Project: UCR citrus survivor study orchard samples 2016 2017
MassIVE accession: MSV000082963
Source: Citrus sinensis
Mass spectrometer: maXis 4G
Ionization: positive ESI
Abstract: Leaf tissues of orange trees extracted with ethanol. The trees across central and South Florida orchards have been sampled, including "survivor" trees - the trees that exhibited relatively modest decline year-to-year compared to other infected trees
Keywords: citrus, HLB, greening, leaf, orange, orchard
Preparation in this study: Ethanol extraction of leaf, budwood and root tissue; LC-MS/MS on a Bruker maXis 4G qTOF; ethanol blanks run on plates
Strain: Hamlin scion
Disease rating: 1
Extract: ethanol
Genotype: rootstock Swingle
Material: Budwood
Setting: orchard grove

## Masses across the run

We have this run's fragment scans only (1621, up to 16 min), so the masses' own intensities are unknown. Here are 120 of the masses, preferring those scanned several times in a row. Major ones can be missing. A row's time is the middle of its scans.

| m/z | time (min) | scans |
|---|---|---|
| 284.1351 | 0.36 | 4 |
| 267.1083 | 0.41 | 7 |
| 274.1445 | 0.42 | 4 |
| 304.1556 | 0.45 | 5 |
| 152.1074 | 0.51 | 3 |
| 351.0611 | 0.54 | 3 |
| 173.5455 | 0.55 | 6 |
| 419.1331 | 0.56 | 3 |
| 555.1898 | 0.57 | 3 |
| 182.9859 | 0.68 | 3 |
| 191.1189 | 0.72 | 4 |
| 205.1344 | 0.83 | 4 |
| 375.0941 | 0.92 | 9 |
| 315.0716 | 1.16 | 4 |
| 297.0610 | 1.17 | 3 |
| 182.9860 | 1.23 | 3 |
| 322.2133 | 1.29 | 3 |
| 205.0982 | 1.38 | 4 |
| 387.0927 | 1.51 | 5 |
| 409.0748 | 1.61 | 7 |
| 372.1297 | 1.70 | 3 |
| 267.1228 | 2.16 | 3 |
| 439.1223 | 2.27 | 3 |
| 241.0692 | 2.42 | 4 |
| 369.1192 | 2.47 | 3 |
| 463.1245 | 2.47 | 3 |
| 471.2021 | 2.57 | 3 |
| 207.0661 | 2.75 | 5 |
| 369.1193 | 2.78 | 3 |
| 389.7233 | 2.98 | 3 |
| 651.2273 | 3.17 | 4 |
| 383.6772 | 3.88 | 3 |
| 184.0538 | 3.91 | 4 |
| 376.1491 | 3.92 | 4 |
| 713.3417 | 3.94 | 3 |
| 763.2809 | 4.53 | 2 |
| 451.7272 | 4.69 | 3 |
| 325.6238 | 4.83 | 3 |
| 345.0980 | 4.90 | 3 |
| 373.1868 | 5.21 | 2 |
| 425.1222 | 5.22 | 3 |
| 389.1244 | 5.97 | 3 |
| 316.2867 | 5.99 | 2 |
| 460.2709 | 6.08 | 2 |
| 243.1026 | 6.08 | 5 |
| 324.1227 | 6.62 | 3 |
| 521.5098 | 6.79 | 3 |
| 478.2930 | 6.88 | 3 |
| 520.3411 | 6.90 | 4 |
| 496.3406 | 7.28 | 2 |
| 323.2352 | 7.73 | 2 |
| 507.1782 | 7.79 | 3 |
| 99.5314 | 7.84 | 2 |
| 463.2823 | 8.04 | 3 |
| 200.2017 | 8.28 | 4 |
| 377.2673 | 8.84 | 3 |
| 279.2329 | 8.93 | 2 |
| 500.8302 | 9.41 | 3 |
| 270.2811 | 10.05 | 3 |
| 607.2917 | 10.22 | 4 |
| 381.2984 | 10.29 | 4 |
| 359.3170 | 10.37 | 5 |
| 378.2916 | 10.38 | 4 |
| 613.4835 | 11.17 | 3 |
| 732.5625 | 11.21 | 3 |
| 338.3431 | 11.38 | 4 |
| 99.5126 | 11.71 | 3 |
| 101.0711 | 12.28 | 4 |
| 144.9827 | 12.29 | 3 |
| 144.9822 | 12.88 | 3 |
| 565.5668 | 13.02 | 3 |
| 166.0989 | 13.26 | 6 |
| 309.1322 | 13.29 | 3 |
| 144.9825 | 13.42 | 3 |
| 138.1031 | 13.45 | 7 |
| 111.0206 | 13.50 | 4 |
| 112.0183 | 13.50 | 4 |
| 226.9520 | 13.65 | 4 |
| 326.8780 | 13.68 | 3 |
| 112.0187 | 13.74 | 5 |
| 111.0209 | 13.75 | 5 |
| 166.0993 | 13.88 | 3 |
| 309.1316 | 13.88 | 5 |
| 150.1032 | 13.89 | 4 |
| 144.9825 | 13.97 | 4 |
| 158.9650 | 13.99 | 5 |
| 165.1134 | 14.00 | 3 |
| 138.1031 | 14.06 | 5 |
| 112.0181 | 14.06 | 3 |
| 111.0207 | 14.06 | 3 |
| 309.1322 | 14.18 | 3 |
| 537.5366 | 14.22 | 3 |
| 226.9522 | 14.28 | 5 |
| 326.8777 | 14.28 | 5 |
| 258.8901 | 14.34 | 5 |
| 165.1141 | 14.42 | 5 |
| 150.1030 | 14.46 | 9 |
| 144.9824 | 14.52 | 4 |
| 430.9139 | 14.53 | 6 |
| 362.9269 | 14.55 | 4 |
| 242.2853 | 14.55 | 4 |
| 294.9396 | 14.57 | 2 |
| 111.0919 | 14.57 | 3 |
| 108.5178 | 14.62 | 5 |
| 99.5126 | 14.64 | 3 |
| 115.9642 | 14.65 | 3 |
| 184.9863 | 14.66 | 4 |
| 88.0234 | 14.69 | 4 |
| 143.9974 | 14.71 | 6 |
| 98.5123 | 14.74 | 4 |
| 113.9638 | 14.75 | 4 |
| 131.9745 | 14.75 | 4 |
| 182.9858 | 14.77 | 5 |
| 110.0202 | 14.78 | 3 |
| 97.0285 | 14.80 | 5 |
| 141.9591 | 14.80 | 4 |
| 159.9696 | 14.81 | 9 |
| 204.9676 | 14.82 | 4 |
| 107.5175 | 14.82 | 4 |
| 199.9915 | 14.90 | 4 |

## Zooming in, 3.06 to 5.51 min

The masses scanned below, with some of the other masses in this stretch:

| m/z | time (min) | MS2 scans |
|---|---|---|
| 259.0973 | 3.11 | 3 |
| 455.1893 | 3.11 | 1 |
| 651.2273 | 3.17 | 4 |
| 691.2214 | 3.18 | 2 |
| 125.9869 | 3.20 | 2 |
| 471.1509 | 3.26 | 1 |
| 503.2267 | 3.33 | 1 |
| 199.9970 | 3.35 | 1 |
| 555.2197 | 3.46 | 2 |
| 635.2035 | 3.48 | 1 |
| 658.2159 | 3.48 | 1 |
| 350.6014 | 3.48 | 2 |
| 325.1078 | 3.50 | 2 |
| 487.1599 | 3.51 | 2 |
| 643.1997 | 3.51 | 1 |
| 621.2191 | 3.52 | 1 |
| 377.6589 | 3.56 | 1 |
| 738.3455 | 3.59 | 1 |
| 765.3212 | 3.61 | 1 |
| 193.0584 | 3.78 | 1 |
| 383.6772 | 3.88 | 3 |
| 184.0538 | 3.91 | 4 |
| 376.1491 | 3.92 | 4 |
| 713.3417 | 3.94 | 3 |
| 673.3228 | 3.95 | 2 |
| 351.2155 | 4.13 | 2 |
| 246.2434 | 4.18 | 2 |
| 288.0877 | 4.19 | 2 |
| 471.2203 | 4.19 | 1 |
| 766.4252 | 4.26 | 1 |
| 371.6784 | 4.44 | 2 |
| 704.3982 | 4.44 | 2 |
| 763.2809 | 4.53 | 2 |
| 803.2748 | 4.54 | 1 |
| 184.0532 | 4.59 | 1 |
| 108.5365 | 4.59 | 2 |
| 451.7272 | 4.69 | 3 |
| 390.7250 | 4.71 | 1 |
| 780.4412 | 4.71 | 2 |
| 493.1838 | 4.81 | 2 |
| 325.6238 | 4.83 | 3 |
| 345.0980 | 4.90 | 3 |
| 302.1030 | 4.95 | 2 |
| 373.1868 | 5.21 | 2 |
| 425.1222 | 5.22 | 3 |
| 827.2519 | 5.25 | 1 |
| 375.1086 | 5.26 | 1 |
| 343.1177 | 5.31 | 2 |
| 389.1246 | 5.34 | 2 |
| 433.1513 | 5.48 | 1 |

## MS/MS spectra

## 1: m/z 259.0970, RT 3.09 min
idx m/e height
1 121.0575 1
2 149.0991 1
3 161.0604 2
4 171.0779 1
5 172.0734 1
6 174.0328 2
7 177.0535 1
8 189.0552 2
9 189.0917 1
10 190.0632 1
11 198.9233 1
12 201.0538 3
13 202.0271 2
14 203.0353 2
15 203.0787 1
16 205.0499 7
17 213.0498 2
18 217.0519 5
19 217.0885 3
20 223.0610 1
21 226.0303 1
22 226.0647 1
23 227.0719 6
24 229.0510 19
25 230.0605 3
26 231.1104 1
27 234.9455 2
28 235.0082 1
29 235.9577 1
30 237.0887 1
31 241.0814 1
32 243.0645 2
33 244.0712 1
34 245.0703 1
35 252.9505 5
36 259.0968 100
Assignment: C15H15O4+; most likely C15H14O4 as [M+H]+. No structure assigned. Estimated probability 0.86.
Annotated peaks:
- 259.0968 = C15H15O4+ precursor
- 243.0645 = C14H11O4+ loss of CH4
- 229.0510 = C13H9O4+ loss of C2H6
- 227.0719 = C14H11O3+ loss of CH4O
- 205.0499 = C11H9O4+ loss of C4H6
- 203.0353 = C11H7O4+ loss of C4H8
- 201.0538 = C12H9O3+ loss of C3H6O
- 189.0917 = C12H13O2+ loss of C3H2O2
- 189.0552 = C11H9O3+ loss of C4H6O
- 177.0535 = C10H9O3+ loss of C5H6O
- 161.0604 = C10H9O2+ loss of C5H6O2
Structure candidates for C15H14O4 [M+H]+, most likely first:
- 24% Xanthoxyletin, COc1c2c(cc3oc(=O)ccc13)OC(C)(C)C=C2
- 7% 5-Methoxyseselin, COc1cc2c(c3oc(=O)ccc13)C=CC(C)(C)O2
- 69% not listed

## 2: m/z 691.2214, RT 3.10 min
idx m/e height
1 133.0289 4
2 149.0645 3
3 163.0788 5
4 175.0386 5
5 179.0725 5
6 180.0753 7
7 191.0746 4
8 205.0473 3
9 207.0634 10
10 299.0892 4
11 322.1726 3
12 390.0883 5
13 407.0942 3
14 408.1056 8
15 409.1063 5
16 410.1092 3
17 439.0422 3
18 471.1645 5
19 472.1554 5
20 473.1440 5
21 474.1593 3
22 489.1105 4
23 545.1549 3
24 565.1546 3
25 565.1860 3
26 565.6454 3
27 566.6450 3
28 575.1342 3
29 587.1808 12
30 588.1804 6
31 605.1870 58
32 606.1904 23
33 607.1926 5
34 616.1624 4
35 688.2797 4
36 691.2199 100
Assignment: Tentative composition C31H40NaO16+. Estimated probability 0.63.
Annotated peaks:
- 691.2199 = C31H40NaO16+ precursor
- 575.1342 = C25H28NaO14+ loss of C6H12O2
- 409.1063 = C17H22NaO10+
- 205.0473 = C9H10NaO4+
- 175.0386 = C10H7O3+
- 133.0289 = C8H5O2+

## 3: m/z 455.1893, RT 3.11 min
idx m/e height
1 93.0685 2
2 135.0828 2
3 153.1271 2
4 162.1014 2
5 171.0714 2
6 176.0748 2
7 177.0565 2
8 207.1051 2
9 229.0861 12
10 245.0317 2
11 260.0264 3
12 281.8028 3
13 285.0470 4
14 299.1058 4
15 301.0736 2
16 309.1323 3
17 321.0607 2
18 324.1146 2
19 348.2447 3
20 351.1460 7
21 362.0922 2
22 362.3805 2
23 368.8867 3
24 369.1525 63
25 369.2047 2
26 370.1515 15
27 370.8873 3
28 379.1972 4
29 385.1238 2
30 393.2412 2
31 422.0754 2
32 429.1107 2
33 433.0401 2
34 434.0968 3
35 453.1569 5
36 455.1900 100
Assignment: C20H32NaO10+; most likely C20H32O10 as [M+Na]+. No structure assigned. This scan alone may not settle the call. Estimated probability 0.76.
Annotated peaks:
- 455.1900 = C20H32NaO10+ precursor
- 379.1972 = C17H31O9+ loss of C3HNaO
- 351.1460 = C18H23O7+
- 229.0861 = C14H13O3+

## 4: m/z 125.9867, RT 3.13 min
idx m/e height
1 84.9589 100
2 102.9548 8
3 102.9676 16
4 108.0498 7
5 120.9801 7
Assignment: Tentative composition C3H6Cl2N+. This scan alone may not settle the call. Much of the strong signal is not assigned to this ion.

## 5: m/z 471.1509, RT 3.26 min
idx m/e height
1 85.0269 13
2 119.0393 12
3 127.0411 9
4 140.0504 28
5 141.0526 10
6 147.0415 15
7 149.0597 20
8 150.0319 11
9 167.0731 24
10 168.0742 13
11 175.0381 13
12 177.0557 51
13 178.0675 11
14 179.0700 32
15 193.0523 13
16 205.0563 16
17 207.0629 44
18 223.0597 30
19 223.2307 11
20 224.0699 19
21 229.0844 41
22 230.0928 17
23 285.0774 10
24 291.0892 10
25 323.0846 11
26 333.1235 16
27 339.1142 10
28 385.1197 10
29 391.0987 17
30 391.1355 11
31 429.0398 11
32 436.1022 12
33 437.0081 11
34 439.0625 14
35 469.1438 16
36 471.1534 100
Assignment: Tentative composition C21H27O12+. This scan alone may not settle the call.

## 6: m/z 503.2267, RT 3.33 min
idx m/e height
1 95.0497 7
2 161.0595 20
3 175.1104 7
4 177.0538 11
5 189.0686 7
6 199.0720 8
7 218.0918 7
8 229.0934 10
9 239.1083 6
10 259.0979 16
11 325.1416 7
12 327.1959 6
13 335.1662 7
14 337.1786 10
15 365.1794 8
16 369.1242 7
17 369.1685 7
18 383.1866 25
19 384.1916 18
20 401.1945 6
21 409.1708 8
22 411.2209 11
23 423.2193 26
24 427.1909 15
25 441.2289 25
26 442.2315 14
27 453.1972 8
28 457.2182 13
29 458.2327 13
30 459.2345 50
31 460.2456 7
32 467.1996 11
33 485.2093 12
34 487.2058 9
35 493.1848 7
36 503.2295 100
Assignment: Tentative composition C27H35O9+. This scan alone may not settle the call. Estimated probability 0.78.
Annotated peaks:
- 503.2295 = C27H35O9+ precursor
- 459.2345 = C26H35O7+ loss of CO2
- 457.2182 = C26H33O7+ loss of CH2O2
- 441.2289 = C26H33O6+ loss of CH2O3
- 423.2193 = C26H31O5+ loss of CH4O4
- 401.1945 = C23H29O6+ loss of C4H6O3
- 383.1866 = C23H27O5+ loss of C4H8O4
- 369.1685 = C22H25O5+ loss of C5H10O4
- 365.1794 = C16H29O9+ loss of C11H6
- 337.1786 = C22H25O3+ loss of C5H10O6
- 335.1662 = C22H23O3+ loss of C5H12O6
- 327.1959 = C21H27O3+ loss of C6H8O6
- 325.1416 = C20H21O4+ loss of C7H14O5
- 259.0979 = C15H15O4+
- 239.1083 = C16H15O2+
- 229.0934 = C7H17O8+
- 189.0686 = C15H9+
- 177.0538 = C10H9O3+
- 175.1104 = C12H15O+
- 161.0595 = C10H9O2+
- 95.0497 = C6H7O+
Structure candidates for C27H34O9 [M+H]+, most likely first:
- 9% Isocyclocalamin, COC(=O)CC1OC(C)(C)C2C(O)C(=O)C3(C)C(CCC4(C)C(c5ccoc5)OC(=O)C5OC543)C12C
- 8% Cyclocalamin, COC(=O)CC1OC(C)(C)C2C(=O)C(O)C3(C)C(CCC4(C)C(c5ccoc5)OC(=O)C5OC543)C12C
- 5% COC(=O)CC1OC(C)(C)C2CC(=O)C3(C)C(CCC4(C)C(c5ccoc5)OC(=O)C5OC543)C12CO
- 4% COC(=O)CC1OC(C)(C)C2CC(=O)C3(C)C(C(O)CC4(C)C(c5ccoc5)OC(=O)C5OC543)C12C
- 74% not listed

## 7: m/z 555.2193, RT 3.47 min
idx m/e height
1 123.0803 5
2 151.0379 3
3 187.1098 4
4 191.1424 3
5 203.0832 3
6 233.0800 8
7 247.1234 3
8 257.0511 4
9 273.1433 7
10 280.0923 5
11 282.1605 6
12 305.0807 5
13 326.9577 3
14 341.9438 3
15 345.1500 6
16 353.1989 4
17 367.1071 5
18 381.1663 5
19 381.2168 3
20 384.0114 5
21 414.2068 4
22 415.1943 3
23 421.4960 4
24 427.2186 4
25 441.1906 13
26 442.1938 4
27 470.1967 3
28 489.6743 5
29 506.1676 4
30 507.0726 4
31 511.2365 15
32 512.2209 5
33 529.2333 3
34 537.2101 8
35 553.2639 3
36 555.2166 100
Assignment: Tentative composition C28H36NaO10+. This scan alone may not settle the call. Estimated probability 0.82.
Annotated peaks:
- 555.2166 = C28H36NaO10+ precursor
- 537.2101 = C28H34NaO9+ loss of H2O
- 381.2168 = C26H30NaO+ loss of C2H6O9
- 345.1500 = C14H26NaO8+
- 273.1433 = C15H22NaO3+
- 257.0511 = C7H13O10+
- 191.1424 = C13H19O+
- 151.0379 = C8H7O3+
- 123.0803 = C8H11O+

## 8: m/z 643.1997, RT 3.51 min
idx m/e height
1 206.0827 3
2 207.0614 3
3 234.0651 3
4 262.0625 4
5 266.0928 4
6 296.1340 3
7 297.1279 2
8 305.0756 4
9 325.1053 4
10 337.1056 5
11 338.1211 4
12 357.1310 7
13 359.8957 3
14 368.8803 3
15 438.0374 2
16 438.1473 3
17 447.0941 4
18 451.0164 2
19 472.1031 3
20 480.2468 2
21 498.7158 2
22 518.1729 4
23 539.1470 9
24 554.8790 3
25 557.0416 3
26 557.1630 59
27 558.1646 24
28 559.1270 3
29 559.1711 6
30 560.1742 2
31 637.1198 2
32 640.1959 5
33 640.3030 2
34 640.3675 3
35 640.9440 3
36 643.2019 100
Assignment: [M+Na]+ of C30H36O14: COc1cc(C2Oc3c(OC)cc(C=CC(=O)OCC4OC(OC(C)(C)C(=O)O)C(O)C(O)C4O)cc3C2CO)ccc1O, or an isomer much like it. Estimated probability 0.93. Likely class: 2-arylbenzofuran flavonoids.
Annotated peaks:
- 643.2019 = C30H36NaO14+ precursor
- 539.1470 = C26H28NaO11+ loss of C4H8O3
- 447.0941 = C21H19O11+ loss of C9H17NaO3
- 305.0756 = C17H14NaO4+
- 207.0614 = C9H12NaO4+

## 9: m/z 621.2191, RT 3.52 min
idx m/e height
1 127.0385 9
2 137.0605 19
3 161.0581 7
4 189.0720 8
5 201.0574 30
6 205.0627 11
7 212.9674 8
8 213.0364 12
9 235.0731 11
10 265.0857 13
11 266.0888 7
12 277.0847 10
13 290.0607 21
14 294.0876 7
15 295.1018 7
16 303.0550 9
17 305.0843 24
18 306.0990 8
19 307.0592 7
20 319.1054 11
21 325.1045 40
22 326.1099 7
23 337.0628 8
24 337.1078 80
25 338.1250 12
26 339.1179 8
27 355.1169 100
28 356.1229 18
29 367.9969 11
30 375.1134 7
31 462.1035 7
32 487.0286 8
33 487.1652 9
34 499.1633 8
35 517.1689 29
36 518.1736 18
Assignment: Appears at about the same time as scan 8, and the two masses fit one molecule, C30H36O14, as [M+Na]+ there and [M+H]+ here. Likely COc1cc(C2Oc3c(OC)cc(C=CC(=O)OCC4OC(OC(C)(C)C(=O)O)C(O)C(O)C4O)cc3C2CO)ccc1O or a close isomer (C30H36O14, [M+H]+). Estimated probability 0.83. Likely class: 2-arylbenzofuran flavonoids.
Annotated peaks:
- 517.1689 = C26H29O11+ loss of C4H8O3
- 499.1633 = C26H27O10+ loss of C4H10O4
- 375.1134 = C12H23O13+
- 355.1169 = C20H19O6+
- 339.1179 = C27H15+
- 337.1078 = C20H17O5+
- 325.1045 = C19H17O5+
- 307.0592 = C18H11O5+
- 305.0843 = C12H17O9+
- 303.0550 = C8H15O12+
- 295.1018 = C11H19O9+
- 277.0847 = C18H13O3+
- 265.0857 = C17H13O3+
- 235.0731 = C16H11O2+
- 205.0627 = C15H9O+
- 161.0581 = C10H9O2+
- 137.0605 = C8H9O2+
- 127.0385 = C6H7O3+

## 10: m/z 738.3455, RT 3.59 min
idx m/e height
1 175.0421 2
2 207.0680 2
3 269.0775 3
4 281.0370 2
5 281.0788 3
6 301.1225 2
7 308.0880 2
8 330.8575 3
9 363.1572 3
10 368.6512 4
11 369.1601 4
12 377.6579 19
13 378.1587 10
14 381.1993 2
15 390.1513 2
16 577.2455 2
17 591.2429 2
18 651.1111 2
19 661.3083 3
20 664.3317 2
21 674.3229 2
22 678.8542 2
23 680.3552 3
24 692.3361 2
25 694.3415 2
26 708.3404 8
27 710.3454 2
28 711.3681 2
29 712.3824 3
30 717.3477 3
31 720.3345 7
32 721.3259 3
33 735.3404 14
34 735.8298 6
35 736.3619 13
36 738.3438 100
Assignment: Precursor loses H2O to 720.3345, CO to 710.3454, CH2O2 to 692.3361.

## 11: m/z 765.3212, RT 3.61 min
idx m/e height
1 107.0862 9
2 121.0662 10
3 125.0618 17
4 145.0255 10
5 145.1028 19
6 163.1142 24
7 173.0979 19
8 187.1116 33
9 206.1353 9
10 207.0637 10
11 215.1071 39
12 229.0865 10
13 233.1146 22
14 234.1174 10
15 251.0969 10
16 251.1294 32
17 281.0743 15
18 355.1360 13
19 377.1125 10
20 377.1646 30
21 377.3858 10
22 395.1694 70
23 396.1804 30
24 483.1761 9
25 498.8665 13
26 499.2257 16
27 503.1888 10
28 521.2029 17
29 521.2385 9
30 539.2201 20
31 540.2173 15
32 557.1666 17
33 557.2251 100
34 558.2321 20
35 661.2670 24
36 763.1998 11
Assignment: Tentative composition C34H53O19+. Estimated probability 0.79.
Annotated peaks:
- 661.2670 = C30H45O16+ loss of C4H8O3
- 557.1666 = C21H33O17+
- 539.2201 = C19H39O17+
- 521.2385 = C27H37O10+
- 521.2029 = C19H37O16+
- 395.1694 = C20H27O8+
- 377.1646 = C13H29O12+
- 355.1360 = C17H23O8+
- 251.1294 = C14H19O4+
- 229.0865 = C14H13O3+
- 215.1071 = C14H15O2+
- 207.0637 = C11H11O4+
- 187.1116 = C13H15O+
- 107.0862 = C8H11+

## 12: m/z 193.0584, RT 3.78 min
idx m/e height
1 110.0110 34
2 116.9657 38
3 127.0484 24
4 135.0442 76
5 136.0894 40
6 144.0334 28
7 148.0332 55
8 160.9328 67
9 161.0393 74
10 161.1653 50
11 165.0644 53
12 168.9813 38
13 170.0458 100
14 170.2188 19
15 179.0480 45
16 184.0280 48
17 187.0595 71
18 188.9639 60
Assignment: Precursor loses CO to 165.0644.

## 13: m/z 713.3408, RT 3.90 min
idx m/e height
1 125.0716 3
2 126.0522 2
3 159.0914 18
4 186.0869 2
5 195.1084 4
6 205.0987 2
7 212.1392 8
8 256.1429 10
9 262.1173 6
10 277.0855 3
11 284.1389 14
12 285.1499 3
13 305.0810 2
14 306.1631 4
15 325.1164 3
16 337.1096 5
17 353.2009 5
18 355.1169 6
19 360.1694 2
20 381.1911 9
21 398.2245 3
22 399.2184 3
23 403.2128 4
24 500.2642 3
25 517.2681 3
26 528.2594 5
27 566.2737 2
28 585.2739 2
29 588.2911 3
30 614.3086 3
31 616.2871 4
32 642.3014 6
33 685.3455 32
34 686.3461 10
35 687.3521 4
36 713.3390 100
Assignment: C37H45N8O7+; most likely C37H44N8O7 as [M+H]+. No structure assigned. Estimated probability 0.96. Likely class: Carboxylic acids and derivatives.
Annotated peaks:
- 713.3390 = C37H45N8O7+ precursor
- 685.3455 = C36H45N8O6+ loss of CO
- 642.3014 = C34H40N7O6+ loss of C3H5NO
- 616.2871 = C32H38N7O6+ loss of C5H7NO
- 614.3086 = C33H40N7O5+ loss of C4H5NO2
- 360.1694 = C22H22N3O2+
- 306.1631 = C12H24N3O6+
- 284.1389 = C16H18N3O2+
- 277.0855 = C18H13O3+
- 262.1173 = C13H16N3O3+
- 256.1429 = C15H18N3O+
- 212.1392 = C10H18N3O2+
- 205.0987 = C11H13N2O2+
- 186.0869 = C7H12N3O3+
- 159.0914 = C10H11N2+
- 125.0716 = C6H9N2O+
Structure candidates for C37H44N8O7 [M+H]+, most likely first:
- 21% CC1NC(=O)CNC(=O)CNC(=O)C(Cc2ccccc2)NC(=O)C(Cc2c[nH]c3ccccc23)NC(=O)C2CCCN2C(=O)C2CCCN2C1=O (in silico)
- 79% not listed

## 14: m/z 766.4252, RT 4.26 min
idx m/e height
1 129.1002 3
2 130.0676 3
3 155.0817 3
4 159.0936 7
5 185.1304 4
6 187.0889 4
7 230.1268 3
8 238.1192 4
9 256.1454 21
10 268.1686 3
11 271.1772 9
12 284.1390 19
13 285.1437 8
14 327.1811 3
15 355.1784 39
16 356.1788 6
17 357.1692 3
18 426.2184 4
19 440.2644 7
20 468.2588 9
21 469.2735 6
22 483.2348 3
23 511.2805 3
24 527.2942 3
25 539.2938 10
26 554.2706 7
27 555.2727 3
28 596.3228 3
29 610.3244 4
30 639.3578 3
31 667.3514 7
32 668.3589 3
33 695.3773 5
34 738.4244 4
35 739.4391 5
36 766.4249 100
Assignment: C38H56N9O8+; most likely C38H55N9O8 as [M+H]+. No structure assigned. Estimated probability 0.92. Likely class: Carboxylic acids and derivatives.
Annotated peaks:
- 766.4249 = C38H56N9O8+ precursor
- 738.4244 = C37H56N9O7+ loss of CO
- 695.3773 = C36H51N6O8+ loss of C2H5N3
- 667.3514 = C33H47N8O7+ loss of C5H9NO
- 284.1390 = C16H18N3O2+
- 271.1772 = C12H23N4O3+
- 268.1686 = C18H22NO+
- 238.1192 = C11H16N3O3+
- 155.0817 = C7H11N2O2+

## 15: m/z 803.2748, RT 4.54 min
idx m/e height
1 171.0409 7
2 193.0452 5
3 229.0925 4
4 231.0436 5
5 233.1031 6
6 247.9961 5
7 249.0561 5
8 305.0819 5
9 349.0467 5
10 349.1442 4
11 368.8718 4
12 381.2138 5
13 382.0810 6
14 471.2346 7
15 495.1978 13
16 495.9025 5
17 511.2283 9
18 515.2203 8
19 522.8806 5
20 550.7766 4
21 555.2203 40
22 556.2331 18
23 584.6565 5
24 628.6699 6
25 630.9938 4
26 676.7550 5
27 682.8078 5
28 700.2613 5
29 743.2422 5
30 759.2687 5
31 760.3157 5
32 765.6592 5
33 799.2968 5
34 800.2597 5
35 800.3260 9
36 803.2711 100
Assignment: Tentative composition C37H48NaO18+. This scan alone may not settle the call. Estimated probability 0.80.
Annotated peaks:
- 803.2711 = C37H48NaO18+ precursor
- 515.2203 = C26H36NaO9+
- 381.2138 = C17H33O9+
- 233.1031 = C10H17O6+
- 229.0925 = C7H17O8+
- 193.0452 = C8H10NaO4+
- 171.0409 = C9H8NaO2+

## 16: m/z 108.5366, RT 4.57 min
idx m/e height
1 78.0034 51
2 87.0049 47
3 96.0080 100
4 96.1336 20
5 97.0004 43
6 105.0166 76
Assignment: Unknown.

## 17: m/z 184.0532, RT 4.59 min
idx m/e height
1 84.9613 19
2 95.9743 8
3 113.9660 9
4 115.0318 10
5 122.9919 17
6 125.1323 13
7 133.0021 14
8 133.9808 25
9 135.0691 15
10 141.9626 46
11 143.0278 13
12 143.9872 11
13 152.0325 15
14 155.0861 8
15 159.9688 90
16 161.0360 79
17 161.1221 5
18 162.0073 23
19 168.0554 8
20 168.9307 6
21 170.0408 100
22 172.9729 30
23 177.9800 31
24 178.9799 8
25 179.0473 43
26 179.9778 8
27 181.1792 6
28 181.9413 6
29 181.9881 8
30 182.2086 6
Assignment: No confident match or formula.

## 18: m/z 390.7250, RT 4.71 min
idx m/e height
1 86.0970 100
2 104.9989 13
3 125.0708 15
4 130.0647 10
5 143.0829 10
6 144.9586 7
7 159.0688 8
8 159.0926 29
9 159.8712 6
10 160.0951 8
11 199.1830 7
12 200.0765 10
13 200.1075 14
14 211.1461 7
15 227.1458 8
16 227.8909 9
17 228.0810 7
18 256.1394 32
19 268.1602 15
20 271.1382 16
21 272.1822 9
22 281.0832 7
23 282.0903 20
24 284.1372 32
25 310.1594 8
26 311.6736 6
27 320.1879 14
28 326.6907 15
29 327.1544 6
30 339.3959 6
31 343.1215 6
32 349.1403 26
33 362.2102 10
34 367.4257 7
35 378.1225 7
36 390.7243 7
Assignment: By mass alone: 130.0647 C9H8N+, 86.0970 C5H12N+. Often a marker: 86.0970 (leucine or isoleucine immonium); isomers are possible.

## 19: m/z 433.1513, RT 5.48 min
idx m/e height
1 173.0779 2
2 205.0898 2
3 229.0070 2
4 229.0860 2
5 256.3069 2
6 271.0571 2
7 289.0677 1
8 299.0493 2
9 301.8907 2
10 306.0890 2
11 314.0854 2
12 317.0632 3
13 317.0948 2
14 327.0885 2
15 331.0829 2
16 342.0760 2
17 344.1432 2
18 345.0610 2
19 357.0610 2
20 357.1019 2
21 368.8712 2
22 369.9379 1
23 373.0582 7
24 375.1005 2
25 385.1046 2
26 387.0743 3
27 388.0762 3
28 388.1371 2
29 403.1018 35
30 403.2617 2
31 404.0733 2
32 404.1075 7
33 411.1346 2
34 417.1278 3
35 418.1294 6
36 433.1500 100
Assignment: C22H25O9+; most likely C22H24O9 as [M+H]+. No structure assigned. Estimated probability 0.92.
Annotated peaks:
- 433.1500 = C22H25O9+ precursor
- 403.1018 = C20H19O9+ loss of C2H6
- 345.0610 = C17H13O8+ loss of C5H12O
- 331.0829 = C17H15O7+ loss of C5H10O2
- 327.0885 = C18H15O6+ loss of C4H10O3
- 317.0632 = C16H13O7+ loss of C6H12O2
- 289.0677 = C15H13O6+ loss of C7H12O3
- 229.0860 = C14H13O3+

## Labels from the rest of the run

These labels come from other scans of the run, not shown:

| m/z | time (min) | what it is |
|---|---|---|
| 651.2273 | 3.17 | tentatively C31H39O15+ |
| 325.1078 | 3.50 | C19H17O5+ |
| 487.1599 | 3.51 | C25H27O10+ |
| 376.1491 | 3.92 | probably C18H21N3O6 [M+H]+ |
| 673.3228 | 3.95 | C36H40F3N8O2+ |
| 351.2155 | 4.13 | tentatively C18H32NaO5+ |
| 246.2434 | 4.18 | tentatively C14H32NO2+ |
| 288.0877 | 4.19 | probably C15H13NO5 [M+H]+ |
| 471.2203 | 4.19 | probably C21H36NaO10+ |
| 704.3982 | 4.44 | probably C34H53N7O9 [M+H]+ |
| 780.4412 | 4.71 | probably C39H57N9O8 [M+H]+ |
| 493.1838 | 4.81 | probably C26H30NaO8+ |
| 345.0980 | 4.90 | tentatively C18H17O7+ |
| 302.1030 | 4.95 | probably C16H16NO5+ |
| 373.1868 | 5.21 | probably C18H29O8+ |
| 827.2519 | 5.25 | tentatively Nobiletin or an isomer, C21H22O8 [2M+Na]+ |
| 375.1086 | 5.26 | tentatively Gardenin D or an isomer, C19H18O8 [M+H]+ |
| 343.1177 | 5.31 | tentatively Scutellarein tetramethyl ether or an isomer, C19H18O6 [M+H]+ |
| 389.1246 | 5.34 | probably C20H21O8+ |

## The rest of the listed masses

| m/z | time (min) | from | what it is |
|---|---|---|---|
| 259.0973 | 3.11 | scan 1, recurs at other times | probably C15H14O4 [M+H]+ (perhaps background, or a peak's tail) |
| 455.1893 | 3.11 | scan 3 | probably C20H32O10 [M+Na]+ |
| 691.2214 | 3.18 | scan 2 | tentatively C31H40NaO16+ |
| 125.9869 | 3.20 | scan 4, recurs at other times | tentatively C3H6Cl2N+ (the spectrum may be mixed) (perhaps background, or a peak's tail) |
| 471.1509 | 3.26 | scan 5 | tentatively C21H27O12+ |
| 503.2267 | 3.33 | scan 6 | tentatively C27H35O9+ |
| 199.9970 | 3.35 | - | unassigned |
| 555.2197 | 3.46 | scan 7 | tentatively C28H36NaO10+ |
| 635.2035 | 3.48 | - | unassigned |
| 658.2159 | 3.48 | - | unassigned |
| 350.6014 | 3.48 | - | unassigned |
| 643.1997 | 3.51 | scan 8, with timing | probably [M+Na]+ of the molecule that gives 621.2191 (C30H36O14) |
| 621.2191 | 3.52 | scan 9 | likely COc1cc(C2Oc3c(OC)cc(C=CC(=O)OCC4OC(OC(C)(C)C(=O)O)C(O)C(O)C4O)cc3C2CO)ccc1O or an isomer, C30H36O14 [M+H]+ |
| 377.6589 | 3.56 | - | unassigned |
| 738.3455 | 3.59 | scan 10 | unassigned |
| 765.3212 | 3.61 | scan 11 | tentatively C34H53O19+ |
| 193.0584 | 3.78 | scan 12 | unassigned |
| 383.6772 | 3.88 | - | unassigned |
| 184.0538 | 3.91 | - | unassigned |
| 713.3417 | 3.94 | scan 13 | probably C37H44N8O7 [M+H]+ |
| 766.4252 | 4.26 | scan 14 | probably C38H55N9O8 [M+H]+ |
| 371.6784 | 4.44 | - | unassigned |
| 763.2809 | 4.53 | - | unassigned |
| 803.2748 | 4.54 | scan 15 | tentatively C37H48NaO18+ |
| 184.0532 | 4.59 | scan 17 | unassigned |
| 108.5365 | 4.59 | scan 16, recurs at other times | unassigned (perhaps background, or a peak's tail) |
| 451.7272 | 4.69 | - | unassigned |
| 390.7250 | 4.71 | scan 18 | unassigned |
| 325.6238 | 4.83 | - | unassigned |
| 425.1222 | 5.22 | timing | probably [M+Na]+ of the molecule that gives 827.2519 (tentatively Nobiletin or an isomer) |
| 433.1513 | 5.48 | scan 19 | probably C22H24O9 [M+H]+ |

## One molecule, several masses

- At 3.52 min, 2 masses probably come from one molecule, likely COc1cc(C2Oc3c(OC)cc(C=CC(=O)OCC4OC(OC(C)(C)C(=O)O)C(O)C(O)C4O)cc3C2CO)ccc1O or an isomer (C30H36O14): 621.2191 [M+H]+ and 643.1997 [M+Na]+.
- At 5.25 min, 2 masses probably come from one molecule, tentatively Nobiletin or an isomer (C21H22O8): 827.2519 [2M+Na]+ and 425.1222 [M+Na]+.